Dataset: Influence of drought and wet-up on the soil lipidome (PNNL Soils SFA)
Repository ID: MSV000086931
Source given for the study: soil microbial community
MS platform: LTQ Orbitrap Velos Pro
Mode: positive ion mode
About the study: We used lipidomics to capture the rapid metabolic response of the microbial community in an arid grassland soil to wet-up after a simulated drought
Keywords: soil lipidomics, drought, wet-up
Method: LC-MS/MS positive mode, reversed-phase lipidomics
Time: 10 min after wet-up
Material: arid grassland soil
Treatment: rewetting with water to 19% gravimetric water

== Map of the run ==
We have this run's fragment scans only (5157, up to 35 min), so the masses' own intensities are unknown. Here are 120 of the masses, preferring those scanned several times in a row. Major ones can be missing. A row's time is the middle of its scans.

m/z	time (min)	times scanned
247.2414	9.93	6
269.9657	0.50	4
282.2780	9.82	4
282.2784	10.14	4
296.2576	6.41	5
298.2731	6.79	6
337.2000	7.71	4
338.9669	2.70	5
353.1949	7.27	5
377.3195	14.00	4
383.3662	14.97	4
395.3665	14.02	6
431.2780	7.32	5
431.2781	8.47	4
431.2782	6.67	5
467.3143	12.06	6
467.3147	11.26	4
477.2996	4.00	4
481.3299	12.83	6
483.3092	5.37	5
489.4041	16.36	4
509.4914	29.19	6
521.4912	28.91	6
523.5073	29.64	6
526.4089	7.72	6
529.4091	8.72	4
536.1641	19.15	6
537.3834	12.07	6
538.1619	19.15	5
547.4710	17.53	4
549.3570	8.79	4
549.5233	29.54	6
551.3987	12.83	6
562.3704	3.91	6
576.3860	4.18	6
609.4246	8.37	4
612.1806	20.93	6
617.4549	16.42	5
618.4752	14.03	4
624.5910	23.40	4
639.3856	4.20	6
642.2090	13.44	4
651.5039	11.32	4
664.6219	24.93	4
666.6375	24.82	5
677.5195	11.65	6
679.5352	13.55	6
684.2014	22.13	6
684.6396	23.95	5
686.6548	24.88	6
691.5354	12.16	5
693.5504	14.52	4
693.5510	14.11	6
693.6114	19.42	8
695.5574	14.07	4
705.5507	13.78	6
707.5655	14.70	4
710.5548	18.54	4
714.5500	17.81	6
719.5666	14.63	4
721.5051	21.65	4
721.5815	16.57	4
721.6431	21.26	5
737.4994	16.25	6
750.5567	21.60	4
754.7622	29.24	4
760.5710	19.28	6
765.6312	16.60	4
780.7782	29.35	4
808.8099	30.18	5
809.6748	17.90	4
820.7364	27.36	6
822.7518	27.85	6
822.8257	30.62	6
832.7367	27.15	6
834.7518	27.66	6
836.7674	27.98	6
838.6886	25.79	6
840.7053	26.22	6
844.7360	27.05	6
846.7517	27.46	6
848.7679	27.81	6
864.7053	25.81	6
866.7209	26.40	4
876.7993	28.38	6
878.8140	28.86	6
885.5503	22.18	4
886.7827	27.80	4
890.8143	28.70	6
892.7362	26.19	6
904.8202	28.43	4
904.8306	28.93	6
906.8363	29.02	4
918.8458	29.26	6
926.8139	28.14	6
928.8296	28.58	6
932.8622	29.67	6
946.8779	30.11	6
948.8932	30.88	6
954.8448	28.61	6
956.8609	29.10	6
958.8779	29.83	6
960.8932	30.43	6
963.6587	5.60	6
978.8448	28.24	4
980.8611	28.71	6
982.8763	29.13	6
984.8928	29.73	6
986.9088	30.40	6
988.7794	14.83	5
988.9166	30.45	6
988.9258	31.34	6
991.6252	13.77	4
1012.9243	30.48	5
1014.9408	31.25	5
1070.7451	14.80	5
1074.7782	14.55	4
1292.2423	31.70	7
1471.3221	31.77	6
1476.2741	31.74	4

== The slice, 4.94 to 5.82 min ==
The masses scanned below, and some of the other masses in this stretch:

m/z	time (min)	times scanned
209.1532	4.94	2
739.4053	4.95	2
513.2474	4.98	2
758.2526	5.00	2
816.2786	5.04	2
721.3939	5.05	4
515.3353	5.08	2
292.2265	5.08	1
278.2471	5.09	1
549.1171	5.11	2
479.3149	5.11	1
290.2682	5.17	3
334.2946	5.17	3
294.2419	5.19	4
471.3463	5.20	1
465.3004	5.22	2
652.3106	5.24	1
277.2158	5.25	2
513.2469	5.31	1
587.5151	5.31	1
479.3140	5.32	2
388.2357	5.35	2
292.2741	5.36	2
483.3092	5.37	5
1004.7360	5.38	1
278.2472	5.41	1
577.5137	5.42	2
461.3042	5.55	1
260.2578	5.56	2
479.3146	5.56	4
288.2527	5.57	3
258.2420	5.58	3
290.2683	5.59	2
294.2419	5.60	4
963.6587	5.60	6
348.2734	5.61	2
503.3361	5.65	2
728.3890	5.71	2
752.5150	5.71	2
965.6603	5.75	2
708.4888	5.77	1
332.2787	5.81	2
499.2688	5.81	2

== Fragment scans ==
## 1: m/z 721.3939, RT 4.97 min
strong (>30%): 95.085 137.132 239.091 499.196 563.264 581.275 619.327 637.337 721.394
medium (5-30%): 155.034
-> Best ion formula, uncertain: C43H53N4O6+. This scan alone may not settle the call. Estimated probability 0.77.
Peaks: 95.085 C7H11+; 137.132 C10H17+; 155.034 C7H7O4+; 499.196 C28H27N4O5+; 563.264 C34H35N4O4+; 581.275 C34H37N4O5+; 619.327 C38H43N4O4+; 637.337 C38H45N4O5+ loss of C5H8O; 721.394 precursor

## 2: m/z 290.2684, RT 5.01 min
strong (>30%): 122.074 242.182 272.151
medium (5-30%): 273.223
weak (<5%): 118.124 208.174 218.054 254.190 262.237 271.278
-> Best ion formula, uncertain: C16H36NO3+. Some main peaks are unassigned, so the spectrum may be mixed.

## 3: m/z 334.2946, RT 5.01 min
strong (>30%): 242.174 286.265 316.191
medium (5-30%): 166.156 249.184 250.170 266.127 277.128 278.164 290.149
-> Best ion formula, uncertain: C18H40NO4+. This scan alone may not settle the call. Some main peaks are unassigned, so the spectrum may be mixed.

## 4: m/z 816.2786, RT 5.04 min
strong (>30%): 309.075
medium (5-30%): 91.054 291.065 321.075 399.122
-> Best ion formula, uncertain: C50H42NO10+. Estimated probability 0.67.
Candidates for C50H38O10 [M+NH4]+, with the chance of each: O=C(Cc1ccccc1)Oc1c(OC(=O)Cc2ccccc2)c(-c2ccc(O)cc2)c(OC(=O)Cc2ccccc2)c(OC(=O)Cc2ccccc2)c1-c1ccc(O)cc1 0.45; none of these 0.55
Peaks: 91.054 C7H7+; 291.065 C18H11O4+; 309.075 C18H13O5+; 321.075 C19H13O5+; 399.122 C25H19O5+

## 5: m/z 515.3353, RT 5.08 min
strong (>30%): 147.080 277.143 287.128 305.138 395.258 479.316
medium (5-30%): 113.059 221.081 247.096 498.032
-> The ion is C31H47O6+. Estimated probability 1.00.
Peaks: 113.059 C6H9O2+; 147.080 C10H11O+; 221.081 C12H13O4+; 247.096 C14H15O4+; 277.143 C16H21O4+; 287.128 C17H19O4+; 305.138 C17H21O5+; 395.258 C26H35O3+; 479.316 C31H43O4+ loss of 2 H2O

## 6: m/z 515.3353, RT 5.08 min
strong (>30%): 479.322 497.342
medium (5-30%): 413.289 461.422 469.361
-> Best ion formula, uncertain: C31H47O6+. Some main peaks are unassigned, so the spectrum may be mixed.

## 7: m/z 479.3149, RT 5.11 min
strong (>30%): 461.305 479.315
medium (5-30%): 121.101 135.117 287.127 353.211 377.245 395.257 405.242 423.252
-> The ion is C31H43O4+. Another ion of the same compound would help confirm this. Estimated probability 0.91.
Peaks: 121.101 C9H13+; 135.117 C10H15+; 287.127 C17H19O4+; 353.211 C23H29O3+; 377.245 C26H33O2+; 395.257 C26H35O3+ loss of C5H8O; 405.242 C27H33O3+ loss of C4H10O; 423.252 C27H35O4+ loss of C4H8; 461.305 C31H41O3+ loss of H2O; 479.315 precursor

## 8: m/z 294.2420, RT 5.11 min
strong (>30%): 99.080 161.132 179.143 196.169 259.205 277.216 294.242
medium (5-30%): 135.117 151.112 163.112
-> The ion is C18H32NO2+. Estimated probability 0.99.
Peaks: 99.080 C6H11O+; 135.117 C10H15+; 151.112 C10H15O+; 161.132 C12H17+; 163.112 C11H15O+; 179.143 C12H19O+; 196.169 C12H22NO+ loss of C6H10O; 259.205 C18H27O+ loss of H2O + NH3; 277.216 C18H29O2+ loss of NH3; 294.242 precursor

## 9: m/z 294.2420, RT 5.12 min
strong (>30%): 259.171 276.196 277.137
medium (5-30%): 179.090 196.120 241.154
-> The ion is C18H32NO2+. This scan alone may not settle the call. Some main peaks are unassigned, so the spectrum may be mixed.

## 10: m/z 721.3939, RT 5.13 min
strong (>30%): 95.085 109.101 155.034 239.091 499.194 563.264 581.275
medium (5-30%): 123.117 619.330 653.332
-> Best ion formula, uncertain: C43H53N4O6+. This scan alone may not settle the call. Estimated probability 0.75.
Peaks: 95.085 C7H11+; 109.101 C8H13+; 123.117 C9H15+; 155.034 C7H7O4+; 499.194 C28H27N4O5+; 563.264 C34H35N4O4+; 581.275 C34H37N4O5+; 619.330 C40H45NO5+•; 653.332 C38H45N4O6+ loss of C5H8

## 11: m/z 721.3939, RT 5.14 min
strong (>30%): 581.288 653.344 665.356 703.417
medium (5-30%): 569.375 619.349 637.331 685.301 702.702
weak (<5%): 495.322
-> Best ion formula, uncertain: C43H53N4O6+. This scan alone may not settle the call. Estimated probability 0.75.
Peaks: 581.288 C37H41O6+; 637.331 C42H43N3O3+•; 665.356 C41H49N2O6+ loss of C2H4N2

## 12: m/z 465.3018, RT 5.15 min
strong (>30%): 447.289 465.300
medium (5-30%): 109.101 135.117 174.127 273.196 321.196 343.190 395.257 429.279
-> Low-mass fragments fit 174.127 C12H16N+, 135.117 C10H15+, 109.101 C8H13+.

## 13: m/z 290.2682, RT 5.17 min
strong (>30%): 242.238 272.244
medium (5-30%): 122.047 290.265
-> Best ion formula, uncertain: C16H36NO3+. This scan alone may not settle the call. Some main peaks are unassigned, so the spectrum may be mixed.

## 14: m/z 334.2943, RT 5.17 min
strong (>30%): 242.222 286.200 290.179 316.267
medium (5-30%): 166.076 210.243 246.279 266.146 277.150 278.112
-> Best ion formula, uncertain: C18H40NO4+. This scan alone may not settle the call.

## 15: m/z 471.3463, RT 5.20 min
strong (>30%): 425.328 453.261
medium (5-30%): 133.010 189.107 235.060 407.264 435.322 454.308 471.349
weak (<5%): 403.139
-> Best ion formula, uncertain: C30H47O4+. This scan alone may not settle the call. Some main peaks are unassigned, so the spectrum may be mixed.

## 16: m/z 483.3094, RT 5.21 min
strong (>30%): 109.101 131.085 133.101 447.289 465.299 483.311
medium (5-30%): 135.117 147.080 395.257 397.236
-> The ion is C30H43O5+. Estimated probability 0.99.
Peaks: 109.101 C8H13+; 131.085 C10H11+; 133.101 C10H13+; 135.117 C10H15+; 147.080 C10H11O+; 395.257 C26H35O3+ loss of C4H8O2; 397.236 C25H33O4+ loss of C5H10O; 447.289 C30H39O3+ loss of 2 H2O; 465.299 C30H41O4+ loss of H2O; 483.311 precursor

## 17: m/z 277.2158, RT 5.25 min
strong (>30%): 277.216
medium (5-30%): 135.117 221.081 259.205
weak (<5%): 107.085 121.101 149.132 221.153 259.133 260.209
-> The ion is C18H29O2+. Estimated probability 1.00.
Peaks: 107.085 C8H11+; 121.101 C9H13+; 135.117 C10H15+; 149.132 C11H17+; 221.153 C14H21O2+ loss of C4H8; 259.205 C18H27O+ loss of H2O; 277.216 precursor

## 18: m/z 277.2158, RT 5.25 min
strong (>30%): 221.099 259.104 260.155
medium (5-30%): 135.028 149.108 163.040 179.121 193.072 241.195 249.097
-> The ion is C18H29O2+. This scan alone may not settle the call. Some main peaks are unassigned, so the spectrum may be mixed.

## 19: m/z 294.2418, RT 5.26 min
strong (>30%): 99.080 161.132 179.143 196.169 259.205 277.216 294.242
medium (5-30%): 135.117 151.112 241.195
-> The ion is C18H32NO2+. Estimated probability 0.99.
Peaks: 99.080 C6H11O+; 135.117 C10H15+; 151.112 C10H15O+; 161.132 C12H17+; 179.143 C12H19O+; 196.169 C12H22NO+ loss of C6H10O; 241.195 C18H25+ loss of 2 H2O + NH3; 259.205 C18H27O+ loss of H2O + NH3; 277.216 C18H29O2+ loss of NH3; 294.242 precursor

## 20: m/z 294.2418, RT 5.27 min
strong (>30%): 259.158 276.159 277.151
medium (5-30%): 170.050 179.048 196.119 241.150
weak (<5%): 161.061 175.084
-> The ion is C18H32NO2+. This scan alone may not settle the call. Some main peaks are unassigned, so the spectrum may be mixed.

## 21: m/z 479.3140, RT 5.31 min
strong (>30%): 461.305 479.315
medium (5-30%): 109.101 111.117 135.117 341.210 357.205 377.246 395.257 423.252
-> Best ion formula, uncertain: C31H43O4+. Another ion of the same compound would help confirm this. Estimated probability 0.83.
Peaks: 109.101 C8H13+; 111.117 C8H15+; 135.117 C10H15+; 341.210 C22H29O3+; 357.205 C22H29O4+; 377.246 C26H33O2+; 395.257 C26H35O3+ loss of C5H8O; 423.252 C27H35O4+ loss of C4H8; 461.305 C31H41O3+ loss of H2O; 479.315 precursor

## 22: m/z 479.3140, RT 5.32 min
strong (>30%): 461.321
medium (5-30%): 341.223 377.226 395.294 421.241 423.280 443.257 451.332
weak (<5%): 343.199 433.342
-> Best ion formula, uncertain: C31H43O4+. Another ion of the same compound would help confirm this. Some main peaks are unassigned, so the spectrum may be mixed.

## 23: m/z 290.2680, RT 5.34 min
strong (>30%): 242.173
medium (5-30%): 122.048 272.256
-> Best ion formula, uncertain: C16H36NO3+. This scan alone may not settle the call. Some main peaks are unassigned, so the spectrum may be mixed.

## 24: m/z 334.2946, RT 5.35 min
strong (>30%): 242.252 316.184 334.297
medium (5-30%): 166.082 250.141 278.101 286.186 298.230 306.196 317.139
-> Best ion formula, uncertain: C18H40NO4+. This scan alone may not settle the call. Some main peaks are unassigned, so the spectrum may be mixed.

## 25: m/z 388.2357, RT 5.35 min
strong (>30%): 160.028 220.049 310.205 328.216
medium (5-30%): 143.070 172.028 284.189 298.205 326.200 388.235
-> Precursor loses C2H4O2 to 328.216. Low-mass fragments fit 143.070 C7H11O3+.

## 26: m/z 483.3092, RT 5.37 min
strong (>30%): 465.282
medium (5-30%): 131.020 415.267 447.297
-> The ion is C30H43O5+. This scan alone may not settle the call. Some main peaks are unassigned, so the spectrum may be mixed.

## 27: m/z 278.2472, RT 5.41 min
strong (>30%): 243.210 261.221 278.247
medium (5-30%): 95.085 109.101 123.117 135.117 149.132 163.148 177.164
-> The ion is C18H32NO+. Estimated probability 0.98.
Peaks: 95.085 C7H11+; 109.101 C8H13+; 123.117 C9H15+; 135.117 C10H15+; 149.132 C11H17+; 163.148 C12H19+; 177.164 C13H21+; 243.210 C18H27+ loss of H2O + NH3; 261.221 C18H29O+ loss of NH3; 278.247 precursor

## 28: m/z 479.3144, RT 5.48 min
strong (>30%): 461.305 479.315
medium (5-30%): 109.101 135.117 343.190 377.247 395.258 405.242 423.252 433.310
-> Best ion formula, uncertain: C31H43O4+. Another ion of the same compound would help confirm this. Estimated probability 0.85.
Peaks: 109.101 C8H13+; 135.117 C10H15+; 343.190 C21H27O4+; 377.247 C26H33O2+; 395.258 C26H35O3+ loss of C5H8O; 405.242 C27H33O3+ loss of C4H10O; 423.252 C27H35O4+ loss of C4H8; 433.310 C30H41O2+ loss of CH2O2; 461.305 C31H41O3+ loss of H2O; 479.315 precursor

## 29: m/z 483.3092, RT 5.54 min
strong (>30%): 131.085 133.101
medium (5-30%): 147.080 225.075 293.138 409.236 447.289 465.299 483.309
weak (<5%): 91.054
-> The ion is C30H43O5+. Estimated probability 0.99.
Peaks: 91.054 C7H7+; 131.085 C10H11+; 133.101 C10H13+; 147.080 C10H11O+; 225.075 C11H13O5+; 293.138 C16H21O5+; 409.236 C26H33O4+ loss of C4H10O; 447.289 C30H39O3+ loss of 2 H2O; 465.299 C30H41O4+ loss of H2O; 483.309 precursor

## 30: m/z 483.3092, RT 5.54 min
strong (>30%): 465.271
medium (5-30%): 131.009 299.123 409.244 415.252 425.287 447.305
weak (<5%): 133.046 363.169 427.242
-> The ion is C30H43O5+. This scan alone may not settle the call. Some main peaks are unassigned, so the spectrum may be mixed.

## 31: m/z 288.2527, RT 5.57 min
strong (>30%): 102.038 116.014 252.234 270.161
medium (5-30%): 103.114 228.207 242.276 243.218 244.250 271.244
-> Best ion formula, uncertain: C16H34NO3+. Some main peaks are unassigned, so the spectrum may be mixed.

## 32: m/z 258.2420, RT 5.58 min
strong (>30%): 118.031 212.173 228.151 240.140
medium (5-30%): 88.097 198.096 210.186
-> The ion is C15H32NO2+. Some main peaks are unassigned, so the spectrum may be mixed.

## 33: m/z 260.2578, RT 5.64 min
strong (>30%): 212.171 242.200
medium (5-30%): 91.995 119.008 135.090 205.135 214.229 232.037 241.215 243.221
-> Best ion formula, uncertain: C15H34NO2+. Some main peaks are unassigned, so the spectrum may be mixed.

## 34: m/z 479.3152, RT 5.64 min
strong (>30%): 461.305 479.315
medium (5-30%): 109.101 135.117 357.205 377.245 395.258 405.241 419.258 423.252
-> Best ion formula, uncertain: C31H43O4+. Another ion of the same compound would help confirm this. Estimated probability 0.85.
Peaks: 109.101 C8H13+; 135.117 C10H15+; 357.205 C22H29O4+; 377.245 C26H33O2+; 395.258 C26H35O3+ loss of C5H8O; 405.241 C27H33O3+ loss of C4H10O; 419.258 C28H35O3+ loss of C3H8O; 423.252 C27H35O4+ loss of C4H8; 461.305 C31H41O3+ loss of H2O; 479.315 precursor

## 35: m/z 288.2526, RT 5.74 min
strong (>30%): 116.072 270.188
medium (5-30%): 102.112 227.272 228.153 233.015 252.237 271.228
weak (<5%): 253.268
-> Best ion formula, uncertain: C16H34NO3+. Some main peaks are unassigned, so the spectrum may be mixed.

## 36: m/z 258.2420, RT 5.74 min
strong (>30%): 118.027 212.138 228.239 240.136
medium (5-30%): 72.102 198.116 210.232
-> The ion is C15H32NO2+. Some main peaks are unassigned, so the spectrum may be mixed.

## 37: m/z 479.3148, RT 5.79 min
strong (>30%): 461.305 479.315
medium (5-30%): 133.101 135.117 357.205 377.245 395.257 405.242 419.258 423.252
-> The ion is C31H43O4+. Another ion of the same compound would help confirm this. Estimated probability 0.91.
Peaks: 133.101 C10H13+; 135.117 C10H15+; 357.205 C22H29O4+; 377.245 C26H33O2+; 395.257 C26H35O3+ loss of C5H8O; 405.242 C27H33O3+ loss of C4H10O; 419.258 C28H35O3+ loss of C3H8O; 423.252 C27H35O4+ loss of C4H8; 461.305 C31H41O3+ loss of H2O; 479.315 precursor

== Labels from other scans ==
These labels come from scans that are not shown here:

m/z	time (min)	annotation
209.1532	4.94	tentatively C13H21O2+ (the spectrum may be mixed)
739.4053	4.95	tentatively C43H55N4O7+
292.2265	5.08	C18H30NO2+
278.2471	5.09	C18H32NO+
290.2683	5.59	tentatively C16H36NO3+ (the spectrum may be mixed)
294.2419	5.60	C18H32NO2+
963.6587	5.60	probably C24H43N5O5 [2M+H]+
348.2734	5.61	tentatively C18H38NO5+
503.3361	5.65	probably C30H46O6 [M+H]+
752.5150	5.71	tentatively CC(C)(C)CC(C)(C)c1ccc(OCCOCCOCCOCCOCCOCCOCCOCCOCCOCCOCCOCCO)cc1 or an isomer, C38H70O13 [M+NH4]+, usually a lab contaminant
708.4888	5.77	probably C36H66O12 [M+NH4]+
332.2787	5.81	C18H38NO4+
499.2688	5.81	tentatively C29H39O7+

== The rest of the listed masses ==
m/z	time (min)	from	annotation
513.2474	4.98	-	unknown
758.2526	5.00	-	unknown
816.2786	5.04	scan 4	tentatively C50H42NO10+
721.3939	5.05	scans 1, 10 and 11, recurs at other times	tentatively C43H53N4O6+ (perhaps background, or a peak's tail)
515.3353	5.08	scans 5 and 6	C31H47O6+
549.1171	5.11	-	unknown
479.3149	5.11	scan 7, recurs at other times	probably C31H43O4+ (perhaps background, or a peak's tail)
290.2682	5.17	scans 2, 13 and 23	tentatively C16H36NO3+ (the spectrum may be mixed)
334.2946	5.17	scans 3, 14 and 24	tentatively C18H40NO4+ (the spectrum may be mixed)
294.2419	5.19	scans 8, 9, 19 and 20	C18H32NO2+
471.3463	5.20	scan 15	tentatively C30H47O4+ (the spectrum may be mixed)
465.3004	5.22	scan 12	unknown
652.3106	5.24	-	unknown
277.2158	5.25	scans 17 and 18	C18H29O2+
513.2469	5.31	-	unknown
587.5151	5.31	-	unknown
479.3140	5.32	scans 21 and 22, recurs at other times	tentatively C31H43O4+ (perhaps background, or a peak's tail)
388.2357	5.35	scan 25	unknown
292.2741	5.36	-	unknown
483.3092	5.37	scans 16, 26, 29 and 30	C30H43O5+
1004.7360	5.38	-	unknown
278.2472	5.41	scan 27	C18H32NO+
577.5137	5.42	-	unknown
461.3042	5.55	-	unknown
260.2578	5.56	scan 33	tentatively C15H34NO2+ (the spectrum may be mixed)
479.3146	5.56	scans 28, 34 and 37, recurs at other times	tentatively C31H43O4+ (perhaps background, or a peak's tail)
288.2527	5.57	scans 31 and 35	tentatively C16H34NO3+ (the spectrum may be mixed)
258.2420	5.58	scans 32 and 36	probably C15H32NO2+ (the spectrum may be mixed)
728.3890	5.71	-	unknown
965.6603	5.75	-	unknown